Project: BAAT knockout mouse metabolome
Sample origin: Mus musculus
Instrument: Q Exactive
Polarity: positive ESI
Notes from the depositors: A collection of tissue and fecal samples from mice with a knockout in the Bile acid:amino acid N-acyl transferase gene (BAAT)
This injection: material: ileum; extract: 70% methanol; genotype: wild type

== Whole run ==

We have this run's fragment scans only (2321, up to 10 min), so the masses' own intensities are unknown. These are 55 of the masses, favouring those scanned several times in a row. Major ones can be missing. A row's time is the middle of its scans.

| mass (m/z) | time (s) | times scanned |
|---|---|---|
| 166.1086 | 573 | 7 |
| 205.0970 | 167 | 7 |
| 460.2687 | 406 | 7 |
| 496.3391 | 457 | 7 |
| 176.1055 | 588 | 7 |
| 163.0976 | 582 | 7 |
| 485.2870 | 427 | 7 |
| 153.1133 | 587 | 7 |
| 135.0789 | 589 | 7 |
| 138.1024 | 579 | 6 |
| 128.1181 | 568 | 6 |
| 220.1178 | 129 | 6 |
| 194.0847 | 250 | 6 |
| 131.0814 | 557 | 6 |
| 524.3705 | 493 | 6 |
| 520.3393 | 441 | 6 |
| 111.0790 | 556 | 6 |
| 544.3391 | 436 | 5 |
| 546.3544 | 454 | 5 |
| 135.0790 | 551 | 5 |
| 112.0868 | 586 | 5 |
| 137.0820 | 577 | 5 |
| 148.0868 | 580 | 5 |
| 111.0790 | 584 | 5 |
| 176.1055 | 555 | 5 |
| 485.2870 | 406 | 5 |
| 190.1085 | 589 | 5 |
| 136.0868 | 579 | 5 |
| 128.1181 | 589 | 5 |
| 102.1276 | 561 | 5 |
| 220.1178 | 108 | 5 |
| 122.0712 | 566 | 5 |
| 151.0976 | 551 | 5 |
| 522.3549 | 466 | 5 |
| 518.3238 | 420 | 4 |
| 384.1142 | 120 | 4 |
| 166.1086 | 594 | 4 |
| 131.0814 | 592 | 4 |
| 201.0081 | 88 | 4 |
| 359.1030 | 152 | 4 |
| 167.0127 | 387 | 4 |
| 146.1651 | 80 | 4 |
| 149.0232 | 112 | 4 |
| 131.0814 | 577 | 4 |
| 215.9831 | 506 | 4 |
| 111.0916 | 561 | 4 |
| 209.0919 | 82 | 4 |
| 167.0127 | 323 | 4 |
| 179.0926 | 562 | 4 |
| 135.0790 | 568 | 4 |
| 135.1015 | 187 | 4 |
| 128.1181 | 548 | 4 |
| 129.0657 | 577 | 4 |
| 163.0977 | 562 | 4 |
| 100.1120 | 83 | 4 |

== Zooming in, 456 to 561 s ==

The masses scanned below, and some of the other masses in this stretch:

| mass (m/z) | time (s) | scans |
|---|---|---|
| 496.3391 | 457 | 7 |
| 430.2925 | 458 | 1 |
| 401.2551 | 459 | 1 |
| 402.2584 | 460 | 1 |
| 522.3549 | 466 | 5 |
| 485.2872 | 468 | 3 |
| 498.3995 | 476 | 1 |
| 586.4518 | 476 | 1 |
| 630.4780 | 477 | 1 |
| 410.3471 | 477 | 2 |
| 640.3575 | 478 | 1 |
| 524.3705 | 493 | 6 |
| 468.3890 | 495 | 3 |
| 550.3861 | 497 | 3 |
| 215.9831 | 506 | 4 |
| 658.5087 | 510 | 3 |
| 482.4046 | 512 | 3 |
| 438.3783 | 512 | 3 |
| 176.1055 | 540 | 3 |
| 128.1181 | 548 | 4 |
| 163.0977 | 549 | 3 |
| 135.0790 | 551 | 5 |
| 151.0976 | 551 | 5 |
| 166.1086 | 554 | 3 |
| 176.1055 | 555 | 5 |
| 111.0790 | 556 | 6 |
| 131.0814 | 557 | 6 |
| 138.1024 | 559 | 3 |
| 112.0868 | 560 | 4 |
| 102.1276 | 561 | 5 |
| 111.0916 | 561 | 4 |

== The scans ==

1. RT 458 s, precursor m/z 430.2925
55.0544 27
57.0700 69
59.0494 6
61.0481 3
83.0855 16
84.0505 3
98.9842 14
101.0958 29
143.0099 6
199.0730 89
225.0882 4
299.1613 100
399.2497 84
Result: Tentative composition C19H45NO7P+. (p = 0.61).
Assigned peaks:
55.0544: C4H7+
57.0700: C4H9+
59.0494: C3H7O+
83.0855: C6H11+
98.9842: H4O4P+
101.0958: C6H13O+
143.0099: C2H8O5P+
199.0730: C6H16O5P+
225.0882: C8H18O5P+
299.1613: C12H28O6P+
399.2497: C18H40O7P+

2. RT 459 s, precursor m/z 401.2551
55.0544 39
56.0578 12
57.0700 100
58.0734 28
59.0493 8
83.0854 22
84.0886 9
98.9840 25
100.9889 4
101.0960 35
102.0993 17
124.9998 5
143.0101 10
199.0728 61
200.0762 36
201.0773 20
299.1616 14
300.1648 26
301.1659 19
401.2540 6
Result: Fragments with one fitting formula: 101.0960 C6H13O+, 83.0854 C6H11+, 59.0493 C3H7O+, 57.0700 C4H9+, 55.0544 C4H7+. No confident formula. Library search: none.

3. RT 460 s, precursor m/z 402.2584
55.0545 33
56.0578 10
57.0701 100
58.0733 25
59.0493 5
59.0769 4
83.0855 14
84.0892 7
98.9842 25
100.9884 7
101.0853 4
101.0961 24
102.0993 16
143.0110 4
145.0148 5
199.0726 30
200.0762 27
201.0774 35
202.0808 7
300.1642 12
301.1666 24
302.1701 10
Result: Fragments with one fitting formula: 101.0961 C6H13O+, 83.0855 C6H11+, 59.0493 C3H7O+, 57.0701 C4H9+, 55.0545 C4H7+. No confident formula. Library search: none.

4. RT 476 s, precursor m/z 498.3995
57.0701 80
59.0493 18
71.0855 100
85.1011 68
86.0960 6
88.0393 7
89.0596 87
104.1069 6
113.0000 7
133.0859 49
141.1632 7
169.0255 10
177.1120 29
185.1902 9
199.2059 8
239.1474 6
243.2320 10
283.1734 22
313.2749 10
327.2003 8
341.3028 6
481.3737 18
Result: Tentatively CCCCCCCCCCCOCCOCCOCCOCCOCCOCCOCCO or a related isomer (C25H52O8, [M+NH4]+). (p = 0.52). Likely class: Organooxygen compounds.
Assigned peaks:
57.0701: C4H9+
59.0493: C3H7O+
71.0855: C5H11+
85.1011: C6H13+
89.0596: C4H9O2+
133.0859: C6H13O3+
141.1632: C10H21+
177.1120: C8H17O4+
185.1902: C12H25O+
199.2059: C13H27O+
243.2320: C15H31O2+
327.2003: C14H31O8+
481.3737: C25H53O8+

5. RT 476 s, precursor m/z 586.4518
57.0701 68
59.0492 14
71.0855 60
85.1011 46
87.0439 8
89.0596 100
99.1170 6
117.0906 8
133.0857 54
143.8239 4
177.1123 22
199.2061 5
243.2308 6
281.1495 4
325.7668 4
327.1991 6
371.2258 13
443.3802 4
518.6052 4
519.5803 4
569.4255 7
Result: Tentatively CCCCCCCCCCCOCCOCCOCCOCCOCCOCCOCCOCCOCCO or a related isomer (C29H60O10, [M+NH4]+). (p = 0.60). Likely class: Organooxygen compounds.
Assigned peaks:
57.0701: C4H9+
59.0492: C3H7O+
71.0855: C5H11+
85.1011: C6H13+
87.0439: C4H7O2+
89.0596: C4H9O2+
99.1170: C7H15+
117.0906: C6H13O2+
133.0857: C6H13O3+
177.1123: C8H17O4+
199.2061: C13H27O+
243.2308: C15H31O2+
569.4255: C29H61O10+

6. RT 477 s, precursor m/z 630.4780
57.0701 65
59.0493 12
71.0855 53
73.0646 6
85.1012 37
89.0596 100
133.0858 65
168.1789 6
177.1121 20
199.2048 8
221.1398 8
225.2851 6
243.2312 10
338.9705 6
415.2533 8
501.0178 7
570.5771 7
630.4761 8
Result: Tentatively CCCCCCCCCCCOCCOCCOCCOCCOCCOCCOCCOCCOCCOCCO or a related isomer (C31H64O11, [M+NH4]+). (p = 0.58).
Assigned peaks:
57.0701: C4H9+
59.0493: C3H7O+
71.0855: C5H11+
73.0646: C4H9O+
85.1012: C6H13+
89.0596: C4H9O2+
133.0858: C6H13O3+
177.1121: C8H17O4+
199.2048: C13H27O+
243.2312: C15H31O2+
415.2533: C18H39O10+
630.4761: C31H68NO11+ precursor

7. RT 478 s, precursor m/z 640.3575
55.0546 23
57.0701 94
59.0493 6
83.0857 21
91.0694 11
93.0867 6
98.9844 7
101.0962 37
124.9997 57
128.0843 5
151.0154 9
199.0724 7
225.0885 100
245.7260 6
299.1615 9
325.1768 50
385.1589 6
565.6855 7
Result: Tentative composition C31H56NNaO9P+. Another ion of the same compound would help confirm this. (p = 0.66).
Assigned peaks:
55.0546: C4H7+
57.0701: C4H9+
59.0493: C3H7O+
83.0857: C6H11+
101.0962: C6H13O+
385.1589: C13H31NaO9P+

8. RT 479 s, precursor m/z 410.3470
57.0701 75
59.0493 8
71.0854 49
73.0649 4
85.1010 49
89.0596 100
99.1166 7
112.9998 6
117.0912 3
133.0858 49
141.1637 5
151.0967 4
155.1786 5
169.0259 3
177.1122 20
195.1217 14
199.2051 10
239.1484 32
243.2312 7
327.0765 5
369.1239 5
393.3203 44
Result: Tentatively 2-[2-[2-[2-(2-undecoxyethoxy)ethoxy]ethoxy]ethoxy]ethanol, CCCCCCCCCCCOCCOCCOCCOCCOCCO or a related isomer (C21H44O6, [M+NH4]+). (p = 0.56).
Assigned peaks:
57.0701: C4H9+
59.0493: C3H7O+
71.0854: C5H11+
73.0649: C4H9O+
85.1010: C6H13+
99.1166: C7H15+
141.1637: C10H21+
155.1786: C11H23+
195.1217: C8H19O5+
199.2051: C13H27O+
239.1484: C10H23O6+
393.3203: C21H45O6+

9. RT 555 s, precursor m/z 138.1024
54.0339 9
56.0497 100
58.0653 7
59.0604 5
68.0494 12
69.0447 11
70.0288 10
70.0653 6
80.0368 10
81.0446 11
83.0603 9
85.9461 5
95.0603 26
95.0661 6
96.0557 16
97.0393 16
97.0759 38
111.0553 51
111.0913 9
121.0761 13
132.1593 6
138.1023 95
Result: Ion formula C7H12N3+; adduct and structure open. (p = 1.00).
Assigned peaks:
54.0339: C3H4N+
56.0497: C3H6N+
58.0653: C3H8N+
59.0604: C2H7N2+
68.0494: C4H6N+
69.0447: C3H5N2+
70.0653: C4H8N+
81.0446: C4H5N2+
83.0603: C4H7N2+
95.0603: C5H7N2+
96.0557: C4H6N3+
97.0759: C5H9N2+
111.0913: C6H11N2+
121.0761: C7H9N2+
138.1023: C7H12N3+ precursor

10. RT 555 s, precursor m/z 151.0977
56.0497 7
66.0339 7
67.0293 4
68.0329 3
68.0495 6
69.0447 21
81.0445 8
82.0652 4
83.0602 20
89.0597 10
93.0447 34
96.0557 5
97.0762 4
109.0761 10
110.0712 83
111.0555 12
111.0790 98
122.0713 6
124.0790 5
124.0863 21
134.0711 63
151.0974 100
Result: Ion formula C7H11N4+; adduct and structure open. (p = 0.99).
Assigned peaks:
56.0497: C3H6N+
66.0339: C4H4N+
67.0293: C3H3N2+
68.0495: C4H6N+
69.0447: C3H5N2+
81.0445: C4H5N2+
82.0652: C5H8N+
83.0602: C4H7N2+
93.0447: C5H5N2+
96.0557: C4H6N3+
97.0762: C5H9N2+
109.0761: C6H9N2+
110.0712: C5H8N3+
122.0713: C6H8N3+
124.0863: C6H10N3+
134.0711: C7H8N3+
151.0974: C7H11N4+ precursor

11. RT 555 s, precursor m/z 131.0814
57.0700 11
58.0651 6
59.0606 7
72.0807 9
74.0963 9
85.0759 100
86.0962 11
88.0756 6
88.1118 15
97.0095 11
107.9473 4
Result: Likely formula C5H10N2O2 ([M+H]+, ion C5H11N2O2+). (p = 0.95).
Assigned peaks:
57.0700: C4H9+
58.0651: C3H8N+
59.0606: C2H7N2+
72.0807: C4H10N+
85.0759: C4H9N2+
88.0756: C4H10NO+
Candidates for C5H10N2O2 [M+H]+, with the chance of each:
O=C(O)C1CCCNN1, p=0.09
5-methylpyrazolidine-3-carboxylic acid, CC1CC(C(=O)O)NN1, p=0.04
piperazine-2-carboxylic acid, O=C(O)C1CNCCN1, p=0.03
something else, p=0.84

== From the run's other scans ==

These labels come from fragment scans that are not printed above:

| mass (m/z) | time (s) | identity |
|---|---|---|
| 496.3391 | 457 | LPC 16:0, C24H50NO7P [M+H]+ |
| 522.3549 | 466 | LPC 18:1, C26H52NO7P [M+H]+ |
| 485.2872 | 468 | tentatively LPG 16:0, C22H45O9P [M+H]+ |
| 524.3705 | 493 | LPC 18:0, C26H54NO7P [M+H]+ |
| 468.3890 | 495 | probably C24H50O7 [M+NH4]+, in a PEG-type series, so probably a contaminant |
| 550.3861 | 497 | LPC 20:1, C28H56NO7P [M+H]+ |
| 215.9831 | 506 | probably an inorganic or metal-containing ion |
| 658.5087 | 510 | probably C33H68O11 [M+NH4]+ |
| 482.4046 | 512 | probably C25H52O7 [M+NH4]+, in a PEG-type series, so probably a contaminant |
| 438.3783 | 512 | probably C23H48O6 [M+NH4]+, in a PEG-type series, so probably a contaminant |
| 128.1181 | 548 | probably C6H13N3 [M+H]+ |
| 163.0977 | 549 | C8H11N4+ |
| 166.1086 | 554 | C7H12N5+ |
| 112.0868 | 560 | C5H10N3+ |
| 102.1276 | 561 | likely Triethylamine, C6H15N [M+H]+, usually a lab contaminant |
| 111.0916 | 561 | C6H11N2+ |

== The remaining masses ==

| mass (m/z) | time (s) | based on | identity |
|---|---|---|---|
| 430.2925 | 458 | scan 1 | tentatively C19H45NO7P+ |
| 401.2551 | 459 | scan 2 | no label |
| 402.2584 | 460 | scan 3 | no label |
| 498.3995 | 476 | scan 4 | tentatively CCCCCCCCCCCOCCOCCOCCOCCOCCOCCOCCO or an isomer, C25H52O8 [M+NH4]+, usually a lab contaminant |
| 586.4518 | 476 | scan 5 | tentatively CCCCCCCCCCCOCCOCCOCCOCCOCCOCCOCCOCCOCCO or an isomer, C29H60O10 [M+NH4]+, usually a lab contaminant |
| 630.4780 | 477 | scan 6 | tentatively CCCCCCCCCCCOCCOCCOCCOCCOCCOCCOCCOCCOCCOCCO or an isomer, C31H64O11 [M+NH4]+, usually a lab contaminant |
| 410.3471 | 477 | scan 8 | tentatively 2-[2-[2-[2-(2-undecoxyethoxy)ethoxy]ethoxy]ethoxy]ethanol or an isomer, C21H44O6 [M+NH4]+, usually a lab contaminant |
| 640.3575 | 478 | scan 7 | tentatively C31H56NNaO9P+ |
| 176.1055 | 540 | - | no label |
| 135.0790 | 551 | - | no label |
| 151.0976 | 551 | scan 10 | C7H11N4+ |
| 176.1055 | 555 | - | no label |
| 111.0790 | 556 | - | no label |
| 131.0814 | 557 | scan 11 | probably C5H10N2O2 [M+H]+ |
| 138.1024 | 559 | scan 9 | C7H12N3+ |